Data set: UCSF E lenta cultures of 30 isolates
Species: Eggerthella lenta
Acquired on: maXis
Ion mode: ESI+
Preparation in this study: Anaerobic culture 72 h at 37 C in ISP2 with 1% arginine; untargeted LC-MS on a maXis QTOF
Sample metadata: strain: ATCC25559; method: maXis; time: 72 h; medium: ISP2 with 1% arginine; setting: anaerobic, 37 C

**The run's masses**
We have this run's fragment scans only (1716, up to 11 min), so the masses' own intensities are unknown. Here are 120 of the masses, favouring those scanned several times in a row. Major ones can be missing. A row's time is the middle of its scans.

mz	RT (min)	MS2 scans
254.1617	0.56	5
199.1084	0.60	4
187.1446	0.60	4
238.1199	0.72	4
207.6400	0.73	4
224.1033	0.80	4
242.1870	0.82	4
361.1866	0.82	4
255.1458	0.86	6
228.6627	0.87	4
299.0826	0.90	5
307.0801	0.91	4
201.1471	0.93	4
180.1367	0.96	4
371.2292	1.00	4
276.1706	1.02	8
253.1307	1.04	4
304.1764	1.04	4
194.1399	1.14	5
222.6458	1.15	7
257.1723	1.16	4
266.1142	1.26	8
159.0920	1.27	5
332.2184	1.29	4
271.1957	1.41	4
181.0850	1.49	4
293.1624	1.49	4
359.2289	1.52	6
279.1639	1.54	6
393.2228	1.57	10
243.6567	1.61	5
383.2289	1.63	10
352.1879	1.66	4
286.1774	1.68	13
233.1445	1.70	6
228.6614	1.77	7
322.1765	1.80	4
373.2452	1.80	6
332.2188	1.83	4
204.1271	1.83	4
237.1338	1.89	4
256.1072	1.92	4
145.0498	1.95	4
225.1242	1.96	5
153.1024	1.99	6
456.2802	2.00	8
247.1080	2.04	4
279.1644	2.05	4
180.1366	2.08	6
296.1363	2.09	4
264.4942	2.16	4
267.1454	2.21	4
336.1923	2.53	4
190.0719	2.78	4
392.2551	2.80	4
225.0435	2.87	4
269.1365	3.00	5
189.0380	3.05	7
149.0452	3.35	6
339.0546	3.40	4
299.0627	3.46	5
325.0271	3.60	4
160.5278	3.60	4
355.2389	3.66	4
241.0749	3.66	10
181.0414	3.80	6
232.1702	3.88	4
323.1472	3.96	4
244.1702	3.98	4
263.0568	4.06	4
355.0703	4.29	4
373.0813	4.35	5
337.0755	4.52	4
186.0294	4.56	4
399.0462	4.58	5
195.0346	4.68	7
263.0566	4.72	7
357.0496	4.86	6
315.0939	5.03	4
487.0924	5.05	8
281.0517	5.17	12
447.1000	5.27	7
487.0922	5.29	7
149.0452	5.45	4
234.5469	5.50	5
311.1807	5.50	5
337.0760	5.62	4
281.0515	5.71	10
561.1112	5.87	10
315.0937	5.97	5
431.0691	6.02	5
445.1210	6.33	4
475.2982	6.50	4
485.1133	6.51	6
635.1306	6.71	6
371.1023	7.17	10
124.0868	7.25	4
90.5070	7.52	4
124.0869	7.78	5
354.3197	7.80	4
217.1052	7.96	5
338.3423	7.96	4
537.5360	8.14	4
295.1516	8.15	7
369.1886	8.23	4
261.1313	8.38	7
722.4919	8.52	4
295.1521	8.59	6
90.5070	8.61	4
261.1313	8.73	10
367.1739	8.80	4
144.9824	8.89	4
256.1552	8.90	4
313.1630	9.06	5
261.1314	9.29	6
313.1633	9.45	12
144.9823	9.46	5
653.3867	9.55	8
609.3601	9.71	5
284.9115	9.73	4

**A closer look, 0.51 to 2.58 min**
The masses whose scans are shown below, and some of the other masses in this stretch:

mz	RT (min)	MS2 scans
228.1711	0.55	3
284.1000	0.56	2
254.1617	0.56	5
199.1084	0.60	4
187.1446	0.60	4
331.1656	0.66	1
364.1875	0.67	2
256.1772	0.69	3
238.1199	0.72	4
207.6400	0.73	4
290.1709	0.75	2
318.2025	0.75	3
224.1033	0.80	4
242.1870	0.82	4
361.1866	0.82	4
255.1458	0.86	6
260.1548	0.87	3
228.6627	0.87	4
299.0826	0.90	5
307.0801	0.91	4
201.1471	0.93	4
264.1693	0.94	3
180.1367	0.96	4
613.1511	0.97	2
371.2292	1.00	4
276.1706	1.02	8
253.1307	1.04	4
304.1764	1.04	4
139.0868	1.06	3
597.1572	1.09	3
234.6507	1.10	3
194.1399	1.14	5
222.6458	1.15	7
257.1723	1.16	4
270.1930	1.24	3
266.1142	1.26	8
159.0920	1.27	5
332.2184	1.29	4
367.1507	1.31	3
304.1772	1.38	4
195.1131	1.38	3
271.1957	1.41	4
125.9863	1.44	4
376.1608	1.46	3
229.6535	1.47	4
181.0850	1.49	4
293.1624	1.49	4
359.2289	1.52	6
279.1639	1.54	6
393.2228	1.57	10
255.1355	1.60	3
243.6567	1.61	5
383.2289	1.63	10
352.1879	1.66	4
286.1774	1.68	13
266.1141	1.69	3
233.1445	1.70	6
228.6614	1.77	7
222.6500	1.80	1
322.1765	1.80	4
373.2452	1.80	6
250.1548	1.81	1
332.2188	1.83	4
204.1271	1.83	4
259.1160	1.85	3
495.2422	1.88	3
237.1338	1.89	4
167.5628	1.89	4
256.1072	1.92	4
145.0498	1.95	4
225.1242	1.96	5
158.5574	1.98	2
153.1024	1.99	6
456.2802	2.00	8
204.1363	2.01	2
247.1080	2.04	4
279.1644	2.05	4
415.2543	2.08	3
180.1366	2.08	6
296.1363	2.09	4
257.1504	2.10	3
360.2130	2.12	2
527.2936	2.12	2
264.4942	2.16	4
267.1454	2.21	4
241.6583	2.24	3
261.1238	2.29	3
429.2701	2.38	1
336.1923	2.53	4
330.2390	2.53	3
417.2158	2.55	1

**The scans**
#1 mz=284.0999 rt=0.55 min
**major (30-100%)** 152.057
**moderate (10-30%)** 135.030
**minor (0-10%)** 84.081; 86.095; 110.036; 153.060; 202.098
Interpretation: Level 2: Guanosine | C10H13N5O5 | [M+H]+ | n1cn(C2OC(CO)C(O)C2O)c2[nH]c(N)nc(=O)c12. Compound class: Nucleosides, nucleotides, and analogues > Purine nucleosides.
Peaks: 152.057 C5H6N5O+ protonated guanine

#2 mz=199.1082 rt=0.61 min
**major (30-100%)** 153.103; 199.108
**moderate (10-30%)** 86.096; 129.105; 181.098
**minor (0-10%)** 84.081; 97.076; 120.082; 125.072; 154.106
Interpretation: Composition C9H15N2O3+; not identified further.
Peaks: 84.081 C5H10N+; 86.096 C5H12N+; 97.076 C5H9N2+; 120.082 C8H10N+; 125.072 C6H9N2O+; 153.103 C8H13N2O+; 181.098 C9H13N2O2+; 199.108 C9H15N2O3+ precursor

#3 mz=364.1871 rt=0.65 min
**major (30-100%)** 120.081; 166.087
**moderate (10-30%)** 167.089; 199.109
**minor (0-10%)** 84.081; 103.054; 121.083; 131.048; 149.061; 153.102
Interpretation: C18H26N3O5+; most likely C18H25N3O5 as [M+H]+. No structure assigned.
Peaks: 84.081 C5H10N+; 103.054 C8H7+; 120.081 C8H10N+; 149.061 C9H9O2+; 153.102 C8H13N2O+; 166.087 C9H12NO2+; 199.109 C9H15N2O3+

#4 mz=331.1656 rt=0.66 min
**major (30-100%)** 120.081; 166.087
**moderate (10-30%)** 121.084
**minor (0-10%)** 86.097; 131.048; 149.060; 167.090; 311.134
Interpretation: Composition C18H23N2O4+; not identified further.
Peaks: 120.081 C8H10N+; 166.087 C9H12NO2+

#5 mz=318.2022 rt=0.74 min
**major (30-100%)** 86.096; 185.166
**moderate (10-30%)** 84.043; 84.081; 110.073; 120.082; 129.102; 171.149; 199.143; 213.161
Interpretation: C14H28N3O5+; most likely C14H27N3O5 as [M+H]+. No structure assigned. A better scan would help confirm this.
Peaks: 84.081 C5H10N+; 86.096 C5H12N+; 120.082 C8H10N+; 129.102 C6H13N2O+; 171.149 C9H19N2O+; 185.166 C10H21N2O+; 213.161 C11H21N2O2+
Ranked candidates for C14H27N3O5 [M+H]+: Leu-Val-Ser, CC(C)CC(N)C(=O)NC(C(=O)NC(CO)C(=O)O)C(C)C (0.05); Val-Leu-Ser, CC(C)CC(NC(=O)C(N)C(C)C)C(=O)NC(CO)C(=O)O (0.04); Val-Ile-Ser, CCC(C)C(NC(=O)C(N)C(C)C)C(=O)NC(CO)C(=O)O (0.03); Ile-Val-Ser, CCC(C)C(N)C(=O)NC(C(=O)NC(CO)C(=O)O)C(C)C (0.03); other (0.85)

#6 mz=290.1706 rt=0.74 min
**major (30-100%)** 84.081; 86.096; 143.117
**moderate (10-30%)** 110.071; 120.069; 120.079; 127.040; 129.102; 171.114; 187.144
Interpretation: Formula candidates: C12H24N3O5+, score 0.08. Low-mass fragments fit 127.040 C6H7O3+, 110.071 C5H8N3+, 86.096 C5H12N+, 84.081 C5H10N+.

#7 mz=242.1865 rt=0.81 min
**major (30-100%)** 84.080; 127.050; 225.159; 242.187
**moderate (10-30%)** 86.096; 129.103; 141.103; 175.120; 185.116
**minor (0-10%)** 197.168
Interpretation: Composition C12H24N3O2+; not identified further.
Peaks: 84.080 C5H10N+; 86.096 C5H12N+; 127.050 C5H7N2O2+; 129.103 C6H13N2O+; 141.103 C7H13N2O+; 225.159 C12H21N2O2+; 242.187 C12H24N3O2+ precursor

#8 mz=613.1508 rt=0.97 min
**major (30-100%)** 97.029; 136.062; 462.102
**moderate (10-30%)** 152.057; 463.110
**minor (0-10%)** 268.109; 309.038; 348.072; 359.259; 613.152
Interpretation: C20H26N10O11P+; most likely C20H25N10O11P as [M+H]+. No structure assigned. Class: Purine nucleotides.
Peaks: 97.029 C5H5O2+; 136.062 C5H6N5+; 152.057 C5H6N5O+; 613.152 C20H26N10O11P+ precursor
Ranked candidates for C20H25N10O11P [M+H]+: Nc1nc2c(ncn2C2OC(CO)C(O)C2OP(=O)(O)OCC2OC(n3cnc4c(N)ncnc43)C(O)C2O)c(=O)[nH]1 (0.24); Nc1nc2c(ncn2C2OC(COP(=O)(O)OC3C(CO)OC(n4cnc5c(N)ncnc54)C3O)C(O)C2O)c(=O)[nH]1 (0.17); Nc1nc2c(ncn2C2OC(CO)C(OP(=O)(O)OCC3OC(n4cnc5c(N)ncnc54)C(O)C3O)C2O)c(=O)[nH]1 (0.07); Nc1nc2c(ncn2C2OC(COP(=O)(O)OCC3OC(n4cnc5c(N)ncnc54)C(O)C3O)C(O)C2O)c(=O)[nH]1 (0.03); other (0.49)

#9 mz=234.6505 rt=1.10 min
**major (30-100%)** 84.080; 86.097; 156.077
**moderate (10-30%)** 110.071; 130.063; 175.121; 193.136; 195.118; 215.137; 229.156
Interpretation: Not annotated.

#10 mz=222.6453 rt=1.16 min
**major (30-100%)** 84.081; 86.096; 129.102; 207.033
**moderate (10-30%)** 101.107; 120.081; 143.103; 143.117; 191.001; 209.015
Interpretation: Not annotated.

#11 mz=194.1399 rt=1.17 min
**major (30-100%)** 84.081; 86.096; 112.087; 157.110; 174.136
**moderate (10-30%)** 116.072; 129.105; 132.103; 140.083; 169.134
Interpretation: Tentative composition C8H20NO4+. A better scan would help confirm this.
Peaks: 84.081 C5H10N+; 86.096 C5H12N+; 132.103 C6H14NO2+

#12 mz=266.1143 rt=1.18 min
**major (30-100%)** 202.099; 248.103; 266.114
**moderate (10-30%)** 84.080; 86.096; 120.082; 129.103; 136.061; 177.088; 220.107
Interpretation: C12H16N3O4+; most likely C12H15N3O4 as [M+H]+. No structure assigned. A better scan would help confirm this.
Peaks: 84.080 C5H10N+; 86.096 C5H12N+; 120.082 C8H10N+; 129.103 C6H13N2O+; 136.061 C4H10NO4+; 177.088 C6H13N2O4+; 202.099 C11H12N3O+; 220.107 C11H14N3O2+; 248.103 C12H14N3O3+; 266.114 C12H16N3O4+ precursor

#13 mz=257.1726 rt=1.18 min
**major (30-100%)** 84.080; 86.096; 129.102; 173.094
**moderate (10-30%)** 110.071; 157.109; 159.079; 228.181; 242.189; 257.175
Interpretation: Low-mass fragments fit 86.096 C5H12N+, 84.080 C5H10N+.

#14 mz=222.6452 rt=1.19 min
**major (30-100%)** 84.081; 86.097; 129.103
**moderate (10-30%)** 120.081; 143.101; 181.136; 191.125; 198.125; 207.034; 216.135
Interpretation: No confident match or formula.

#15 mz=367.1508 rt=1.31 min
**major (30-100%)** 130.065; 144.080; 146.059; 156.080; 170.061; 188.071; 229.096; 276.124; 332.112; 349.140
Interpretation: [M+H]+ of C17H22N2O7; best candidate, uncertain: 1-beta-D-Glucopyranosyl-L-tryptophan, NC(Cc1cn(C2OC(CO)C(O)C(O)C2O)c2ccccc12)C(=O)O. Class: Nucleoside and nucleotide analogues.
Peaks: 130.065 C9H8N+; 144.080 C10H10N+; 170.061 C11H8NO+; 188.071 C11H10NO2+; 229.096 C13H13N2O2+; 276.124 C15H18NO4+; 332.112 C17H18NO6+; 349.140 C17H21N2O6+
Ranked candidates for C17H22N2O7 [M+H]+: 1-beta-D-Glucopyranosyl-L-tryptophan, NC(Cc1cn(C2OC(CO)C(O)C(O)C2O)c2ccccc12)C(=O)O (0.67); Tryptophan 2-C-mannoside, NC(Cc1c(C2OC(CO)C(O)C(O)C2O)[nH]c2ccccc12)C(=O)O (0.09); other (0.24)

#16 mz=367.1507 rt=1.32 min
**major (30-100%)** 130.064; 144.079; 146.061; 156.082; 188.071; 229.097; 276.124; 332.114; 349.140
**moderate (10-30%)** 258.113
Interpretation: [M+H]+ of C17H22N2O7; best candidate, uncertain: 1-beta-D-Glucopyranosyl-L-tryptophan, NC(Cc1cn(C2OC(CO)C(O)C(O)C2O)c2ccccc12)C(=O)O. Class: Nucleoside and nucleotide analogues.
Peaks: 130.064 C9H8N+; 146.061 C9H8NO+; 156.082 C11H10N+; 188.071 C11H10NO2+; 229.097 C13H13N2O2+; 258.113 C15H16NO3+; 276.124 C15H18NO4+; 332.114 C17H18NO6+; 349.140 C17H21N2O6+
Ranked candidates for C17H22N2O7 [M+H]+: 1-beta-D-Glucopyranosyl-L-tryptophan, NC(Cc1cn(C2OC(CO)C(O)C(O)C2O)c2ccccc12)C(=O)O (0.67); Tryptophan 2-C-mannoside, NC(Cc1c(C2OC(CO)C(O)C(O)C2O)[nH]c2ccccc12)C(=O)O (0.09); other (0.24)

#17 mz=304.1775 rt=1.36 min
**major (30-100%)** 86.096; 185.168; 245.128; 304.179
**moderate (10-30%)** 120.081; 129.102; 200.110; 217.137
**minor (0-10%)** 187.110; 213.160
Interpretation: Tentatively N=C(N)NCCCC1NC(=O)C(Cc2ccccc2)NC1=O or a related isomer (C15H21N5O2, [M+H]+). Class: Carboxylic acids and derivatives. A better scan would help confirm this.
Peaks: 86.096 C5H12N+; 120.081 C8H10N+; 129.102 C6H13N2O+; 187.110 C11H13N3+•; 245.128 C14H17N2O2+; 304.179 C15H22N5O2+ precursor

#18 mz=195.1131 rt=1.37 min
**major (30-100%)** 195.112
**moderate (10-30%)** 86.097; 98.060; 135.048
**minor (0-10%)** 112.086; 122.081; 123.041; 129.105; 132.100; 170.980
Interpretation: Tentative composition C10H15N2O2+.

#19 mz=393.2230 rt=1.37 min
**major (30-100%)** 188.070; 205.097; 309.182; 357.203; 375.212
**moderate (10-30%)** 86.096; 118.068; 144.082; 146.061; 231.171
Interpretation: Tentative composition C17H33N2O8+. A better scan would help confirm this.
Peaks: 86.096 C5H12N+; 144.082 C10H10N+; 146.061 C9H8NO+; 205.097 C11H13N2O2+; 231.171 C11H23N2O3+; 309.182 C16H25N2O4+; 357.203 C17H29N2O6+; 375.212 C17H31N2O7+

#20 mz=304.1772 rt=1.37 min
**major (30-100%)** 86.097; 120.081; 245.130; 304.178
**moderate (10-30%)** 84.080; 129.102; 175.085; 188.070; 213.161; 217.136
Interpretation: Tentatively N=C(N)NCCCC1NC(=O)C(Cc2ccccc2)NC1=O or a related isomer (C15H21N5O2, [M+H]+). A better scan would help confirm this.
Peaks: 84.080 C5H10N+; 86.097 C5H12N+; 120.081 C8H10N+; 129.102 C6H13N2O+; 175.085 C8H9N5+•; 188.070 C11H10NO2+; 245.130 C14H17N2O2+; 304.178 C15H22N5O2+ precursor

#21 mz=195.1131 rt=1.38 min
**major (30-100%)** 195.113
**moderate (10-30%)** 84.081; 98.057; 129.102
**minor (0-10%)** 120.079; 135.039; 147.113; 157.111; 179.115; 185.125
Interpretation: Composition C10H15N2O2+; not identified further.

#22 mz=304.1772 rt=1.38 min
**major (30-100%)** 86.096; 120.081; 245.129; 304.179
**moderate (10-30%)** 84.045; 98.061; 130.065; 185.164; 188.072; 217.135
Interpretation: Tentatively N=C(N)NCCCC1NC(=O)C(Cc2ccccc2)NC1=O or a related isomer (C15H21N5O2, [M+H]+). Class: Carboxylic acids and derivatives. A better scan would help confirm this.
Peaks: 84.045 C4H6NO+; 86.096 C5H12N+; 98.061 C5H8NO+; 120.081 C8H10N+; 130.065 C9H8N+; 188.072 C11H10NO2+; 217.135 C13H17N2O+; 245.129 C14H17N2O2+; 304.179 C15H22N5O2+ precursor

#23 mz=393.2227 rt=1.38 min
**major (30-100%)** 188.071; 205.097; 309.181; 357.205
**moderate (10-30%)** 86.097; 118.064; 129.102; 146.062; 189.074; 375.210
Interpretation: Tentative composition C17H33N2O8+. A better scan would help confirm this.
Peaks: 86.097 C5H12N+; 118.064 C8H8N+; 129.102 C6H13N2O+; 188.071 C11H10NO2+; 205.097 C11H13N2O2+; 309.181 C16H25N2O4+

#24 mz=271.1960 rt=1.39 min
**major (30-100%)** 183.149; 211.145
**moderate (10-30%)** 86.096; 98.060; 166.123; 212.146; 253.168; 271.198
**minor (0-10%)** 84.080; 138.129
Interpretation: Tentative composition C12H24N5O2+. What was isolated is the M+1 isotope of that ion.

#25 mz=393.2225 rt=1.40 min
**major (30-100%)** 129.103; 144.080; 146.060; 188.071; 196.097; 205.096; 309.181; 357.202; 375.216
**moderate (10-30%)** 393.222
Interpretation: Tentative composition C17H33N2O8+. A better scan would help confirm this.
Peaks: 129.103 C6H13N2O+; 144.080 C10H10N+; 146.060 C9H8NO+; 188.071 C11H10NO2+; 196.097 C10H14NO3+; 309.181 C16H25N2O4+; 357.202 C17H29N2O6+; 393.222 C17H33N2O8+ precursor

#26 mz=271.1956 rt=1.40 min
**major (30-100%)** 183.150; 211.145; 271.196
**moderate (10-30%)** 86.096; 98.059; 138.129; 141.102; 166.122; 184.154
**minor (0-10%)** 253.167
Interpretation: Low-mass fragments fit 138.129 C9H16N+, 86.096 C5H12N+.

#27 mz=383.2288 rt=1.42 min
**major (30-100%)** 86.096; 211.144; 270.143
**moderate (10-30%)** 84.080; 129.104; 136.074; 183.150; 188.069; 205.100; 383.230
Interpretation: Tentative composition C18H31N4O5+. A better scan would help confirm this.
Peaks: 86.096 C5H12N+; 183.150 C10H19N2O+; 205.100 C16H13+; 211.144 C11H19N2O2+; 383.230 C18H31N4O5+ precursor

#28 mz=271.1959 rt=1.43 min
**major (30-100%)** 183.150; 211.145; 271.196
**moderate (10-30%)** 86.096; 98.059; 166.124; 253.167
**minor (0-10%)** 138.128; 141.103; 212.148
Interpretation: Tentative composition C12H24N5O2+. What was isolated is the M+1 isotope of that ion.

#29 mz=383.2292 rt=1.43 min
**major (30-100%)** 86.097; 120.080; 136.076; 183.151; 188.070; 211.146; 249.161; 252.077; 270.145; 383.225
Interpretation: Tentative composition C18H31N4O5+. A better scan would help confirm this.
Peaks: 86.097 C5H12N+; 120.080 C8H10N+; 136.076 C8H10NO+; 188.070 C11H10NO2+; 249.161 C14H21N2O2+; 270.145 C12H20N3O4+

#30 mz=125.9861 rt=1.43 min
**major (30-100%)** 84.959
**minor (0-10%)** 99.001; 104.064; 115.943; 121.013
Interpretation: Reads as inorganic or metal-containing ion.

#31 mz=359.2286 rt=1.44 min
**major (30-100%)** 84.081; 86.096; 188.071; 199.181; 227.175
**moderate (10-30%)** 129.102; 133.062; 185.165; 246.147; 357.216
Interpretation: C16H31N4O5+; most likely C16H30N4O5 as [M+H]+. No structure assigned. Class: Polypeptides. A better scan would help confirm this.
Peaks: 84.081 C5H10N+; 86.096 C5H12N+; 129.102 C6H13N2O+; 133.062 C4H9N2O3+; 185.165 C10H21N2O+; 188.071 C11H10NO2+; 199.181 C11H23N2O+; 227.175 C12H23N2O2+
Ranked candidates for C16H30N4O5 [M+H]+: Ile-Leu-Asn, CCC(C)C(N)C(=O)NC(CC(C)C)C(=O)NC(CC(N)=O)C(=O)O (0.04); Leu-Ile-Asn, CCC(C)C(NC(=O)C(N)CC(C)C)C(=O)NC(CC(N)=O)C(=O)O (0.03); Leu-Leu-Asn, CC(C)CC(N)C(=O)NC(CC(C)C)C(=O)NC(CC(N)=O)C(=O)O (0.03); other (0.90)

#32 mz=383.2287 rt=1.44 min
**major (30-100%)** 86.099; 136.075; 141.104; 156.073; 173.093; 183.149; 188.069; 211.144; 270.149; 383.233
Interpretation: Tentative composition C18H31N4O5+. A better scan would help confirm this.
Peaks: 173.093 C7H13N2O3+; 183.149 C10H19N2O+; 211.144 C11H19N2O2+; 270.149 C17H20NO2+; 383.233 C18H31N4O5+ precursor

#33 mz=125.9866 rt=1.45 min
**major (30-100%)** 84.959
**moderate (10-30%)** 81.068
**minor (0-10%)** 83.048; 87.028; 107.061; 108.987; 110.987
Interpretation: Reads as inorganic or metal-containing ion. A better scan would help confirm this.

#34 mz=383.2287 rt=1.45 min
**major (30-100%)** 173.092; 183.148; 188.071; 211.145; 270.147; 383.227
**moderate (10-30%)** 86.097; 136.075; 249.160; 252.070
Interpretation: Tentative composition C18H31N4O5+. A better scan would help confirm this.
Peaks: 86.097 C5H12N+; 136.075 C8H10NO+; 173.092 C7H13N2O3+; 183.148 C10H19N2O+; 188.071 C11H10NO2+; 211.145 C11H19N2O2+; 249.160 C14H21N2O2+; 383.227 C18H31N4O5+ precursor

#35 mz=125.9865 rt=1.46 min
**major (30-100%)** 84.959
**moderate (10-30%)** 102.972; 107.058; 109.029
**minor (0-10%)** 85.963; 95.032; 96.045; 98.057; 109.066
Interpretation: Likely calcium adduct ion: CaC3H4NO2+.

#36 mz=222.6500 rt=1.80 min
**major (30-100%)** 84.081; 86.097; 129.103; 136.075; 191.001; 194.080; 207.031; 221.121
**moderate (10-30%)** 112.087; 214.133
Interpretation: No annotation.

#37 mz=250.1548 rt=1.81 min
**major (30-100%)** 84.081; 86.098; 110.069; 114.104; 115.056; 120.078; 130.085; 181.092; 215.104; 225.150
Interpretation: Low-mass fragments fit 84.081 C5H10N+.

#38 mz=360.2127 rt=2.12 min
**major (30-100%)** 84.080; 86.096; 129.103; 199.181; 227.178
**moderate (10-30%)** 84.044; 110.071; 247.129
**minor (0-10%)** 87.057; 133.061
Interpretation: Tentative composition C16H30N3O6+.
Peaks: 84.044 C4H6NO+; 84.080 C5H10N+; 86.096 C5H12N+; 110.071 C5H8N3+; 129.103 C6H13N2O+; 133.061 C4H9N2O3+; 199.181 C11H23N2O+; 247.129 C10H19N2O5+
Ranked candidates for C16H29N3O6 [M+H]+: Ile-Ile-Asp, CCC(C)C(N)C(=O)NC(C(=O)NC(CC(=O)O)C(=O)O)C(C)CC (0.20); Leu-Leu-Asp, CC(C)CC(N)C(=O)NC(CC(C)C)C(=O)NC(CC(=O)O)C(=O)O (0.08); Leu-Ile-Asp, CCC(C)C(NC(=O)C(N)CC(C)C)C(=O)NC(CC(=O)O)C(=O)O (0.08); Ile-Leu-Asp, CCC(C)C(N)C(=O)NC(CC(C)C)C(=O)NC(CC(=O)O)C(=O)O (0.06); Leu-Asp-Leu, CC(C)CC(N)C(=O)NC(CC(=O)O)C(=O)NC(CC(C)C)C(=O)O (0.04); other (0.54)

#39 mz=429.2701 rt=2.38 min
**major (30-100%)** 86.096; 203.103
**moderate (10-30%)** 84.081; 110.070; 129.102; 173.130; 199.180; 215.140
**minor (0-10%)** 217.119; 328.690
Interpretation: Tentative composition C20H37N4O6+. This spectrum alone may not be enough to confirm it.
Peaks: 84.081 C5H10N+; 86.096 C5H12N+; 129.102 C6H13N2O+; 173.130 C8H17N2O2+; 199.180 C11H23N2O+; 203.103 C8H15N2O4+; 215.140 C10H19N2O3+; 217.119 C9H17N2O4+

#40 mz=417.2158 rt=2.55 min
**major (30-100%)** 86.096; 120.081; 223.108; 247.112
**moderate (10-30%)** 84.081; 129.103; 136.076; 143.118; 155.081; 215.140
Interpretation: Low-mass fragments fit 120.081 C8H10N+, 86.096 C5H12N+, 84.081 C5H10N+.

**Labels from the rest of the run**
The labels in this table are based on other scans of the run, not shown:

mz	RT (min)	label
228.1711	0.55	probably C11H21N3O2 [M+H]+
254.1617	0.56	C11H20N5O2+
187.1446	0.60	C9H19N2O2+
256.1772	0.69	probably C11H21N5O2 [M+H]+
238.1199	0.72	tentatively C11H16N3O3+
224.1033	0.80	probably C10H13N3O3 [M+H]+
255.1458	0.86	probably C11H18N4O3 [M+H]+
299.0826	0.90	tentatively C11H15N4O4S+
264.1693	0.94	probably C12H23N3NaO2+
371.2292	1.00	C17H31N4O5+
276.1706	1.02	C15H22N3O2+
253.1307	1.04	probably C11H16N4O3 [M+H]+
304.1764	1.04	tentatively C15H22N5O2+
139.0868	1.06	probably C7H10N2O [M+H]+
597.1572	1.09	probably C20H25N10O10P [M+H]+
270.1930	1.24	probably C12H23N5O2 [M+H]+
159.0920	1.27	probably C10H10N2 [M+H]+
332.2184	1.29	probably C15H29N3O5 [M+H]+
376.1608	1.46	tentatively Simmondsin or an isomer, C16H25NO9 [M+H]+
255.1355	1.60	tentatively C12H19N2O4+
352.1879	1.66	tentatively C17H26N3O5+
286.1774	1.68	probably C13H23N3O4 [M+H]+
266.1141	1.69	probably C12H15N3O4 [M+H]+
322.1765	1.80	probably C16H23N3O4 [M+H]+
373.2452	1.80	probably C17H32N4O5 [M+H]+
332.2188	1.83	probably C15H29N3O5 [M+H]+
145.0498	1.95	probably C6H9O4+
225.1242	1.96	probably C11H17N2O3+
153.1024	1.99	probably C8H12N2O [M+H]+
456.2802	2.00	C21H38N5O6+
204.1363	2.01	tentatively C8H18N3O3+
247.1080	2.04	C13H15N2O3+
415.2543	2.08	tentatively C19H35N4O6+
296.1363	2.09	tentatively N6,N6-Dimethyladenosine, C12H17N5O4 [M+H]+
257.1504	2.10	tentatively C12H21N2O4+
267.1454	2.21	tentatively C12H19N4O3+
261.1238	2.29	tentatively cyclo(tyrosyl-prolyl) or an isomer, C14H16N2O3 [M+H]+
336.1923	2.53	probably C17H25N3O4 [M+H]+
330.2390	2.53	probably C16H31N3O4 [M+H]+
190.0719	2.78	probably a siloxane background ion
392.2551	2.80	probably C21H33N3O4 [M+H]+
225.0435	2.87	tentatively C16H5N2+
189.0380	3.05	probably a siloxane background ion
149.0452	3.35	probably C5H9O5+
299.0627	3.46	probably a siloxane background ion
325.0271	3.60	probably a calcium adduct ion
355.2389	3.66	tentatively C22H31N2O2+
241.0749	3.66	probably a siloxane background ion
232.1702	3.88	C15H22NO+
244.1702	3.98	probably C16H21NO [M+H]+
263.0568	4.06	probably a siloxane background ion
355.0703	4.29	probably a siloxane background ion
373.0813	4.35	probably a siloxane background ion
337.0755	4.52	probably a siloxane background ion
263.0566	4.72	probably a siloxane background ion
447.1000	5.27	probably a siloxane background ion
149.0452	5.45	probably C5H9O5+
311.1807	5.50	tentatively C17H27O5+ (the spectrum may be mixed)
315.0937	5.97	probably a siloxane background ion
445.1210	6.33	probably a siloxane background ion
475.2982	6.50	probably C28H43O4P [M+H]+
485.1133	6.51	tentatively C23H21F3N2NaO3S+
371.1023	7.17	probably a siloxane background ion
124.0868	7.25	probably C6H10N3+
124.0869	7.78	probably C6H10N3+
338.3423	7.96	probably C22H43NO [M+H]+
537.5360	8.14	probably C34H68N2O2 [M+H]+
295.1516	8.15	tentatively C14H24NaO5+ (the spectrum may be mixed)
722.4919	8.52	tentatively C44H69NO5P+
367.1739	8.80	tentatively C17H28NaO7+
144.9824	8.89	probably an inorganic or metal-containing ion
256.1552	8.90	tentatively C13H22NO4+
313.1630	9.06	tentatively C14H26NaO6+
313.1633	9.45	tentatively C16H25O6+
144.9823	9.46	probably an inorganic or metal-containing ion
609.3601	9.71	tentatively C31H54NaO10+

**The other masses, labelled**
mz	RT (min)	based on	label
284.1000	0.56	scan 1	putatively Guanosine, C10H13N5O5 [M+H]+
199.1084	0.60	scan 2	C9H15N2O3+
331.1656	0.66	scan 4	C18H23N2O4+
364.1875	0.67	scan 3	probably C18H25N3O5 [M+H]+
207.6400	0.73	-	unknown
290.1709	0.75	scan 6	unknown
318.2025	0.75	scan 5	probably C14H27N3O5 [M+H]+
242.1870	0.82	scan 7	C12H24N3O2+
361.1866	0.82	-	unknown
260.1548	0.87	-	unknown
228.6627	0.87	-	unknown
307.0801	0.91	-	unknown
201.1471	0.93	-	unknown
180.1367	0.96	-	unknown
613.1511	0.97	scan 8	probably C20H25N10O11P [M+H]+
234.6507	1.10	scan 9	unknown
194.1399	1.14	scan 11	tentatively C8H20NO4+
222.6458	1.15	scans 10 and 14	unknown
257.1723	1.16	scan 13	unknown
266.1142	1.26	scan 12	probably C12H15N3O4 [M+H]+
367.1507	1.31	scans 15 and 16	tentatively 1-beta-D-Glucopyranosyl-L-tryptophan, C17H22N2O7 [M+H]+
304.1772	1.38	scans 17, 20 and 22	tentatively N=C(N)NCCCC1NC(=O)C(Cc2ccccc2)NC1=O or an isomer, C15H21N5O2 [M+H]+
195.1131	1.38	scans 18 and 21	tentatively C10H15N2O2+
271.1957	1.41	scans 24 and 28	perhaps an isotope peak of C12H24N5O2+
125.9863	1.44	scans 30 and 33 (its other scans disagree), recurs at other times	probably an inorganic or metal-containing ion (perhaps background, or a peak's tail)
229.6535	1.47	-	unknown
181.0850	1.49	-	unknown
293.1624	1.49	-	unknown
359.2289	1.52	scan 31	probably C16H30N4O5 [M+H]+
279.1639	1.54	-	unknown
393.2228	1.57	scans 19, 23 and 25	tentatively C17H33N2O8+
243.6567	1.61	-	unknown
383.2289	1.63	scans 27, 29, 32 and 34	tentatively C18H31N4O5+
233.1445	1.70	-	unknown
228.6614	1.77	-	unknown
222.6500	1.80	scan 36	unknown
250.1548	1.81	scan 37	unknown
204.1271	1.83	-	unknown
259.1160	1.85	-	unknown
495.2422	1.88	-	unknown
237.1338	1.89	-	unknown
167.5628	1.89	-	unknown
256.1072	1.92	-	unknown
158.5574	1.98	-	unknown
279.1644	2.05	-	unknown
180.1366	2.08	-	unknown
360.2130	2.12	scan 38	tentatively C16H30N3O6+
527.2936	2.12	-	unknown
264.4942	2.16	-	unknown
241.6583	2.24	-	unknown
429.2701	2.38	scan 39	tentatively C20H37N4O6+
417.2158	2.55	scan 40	unknown
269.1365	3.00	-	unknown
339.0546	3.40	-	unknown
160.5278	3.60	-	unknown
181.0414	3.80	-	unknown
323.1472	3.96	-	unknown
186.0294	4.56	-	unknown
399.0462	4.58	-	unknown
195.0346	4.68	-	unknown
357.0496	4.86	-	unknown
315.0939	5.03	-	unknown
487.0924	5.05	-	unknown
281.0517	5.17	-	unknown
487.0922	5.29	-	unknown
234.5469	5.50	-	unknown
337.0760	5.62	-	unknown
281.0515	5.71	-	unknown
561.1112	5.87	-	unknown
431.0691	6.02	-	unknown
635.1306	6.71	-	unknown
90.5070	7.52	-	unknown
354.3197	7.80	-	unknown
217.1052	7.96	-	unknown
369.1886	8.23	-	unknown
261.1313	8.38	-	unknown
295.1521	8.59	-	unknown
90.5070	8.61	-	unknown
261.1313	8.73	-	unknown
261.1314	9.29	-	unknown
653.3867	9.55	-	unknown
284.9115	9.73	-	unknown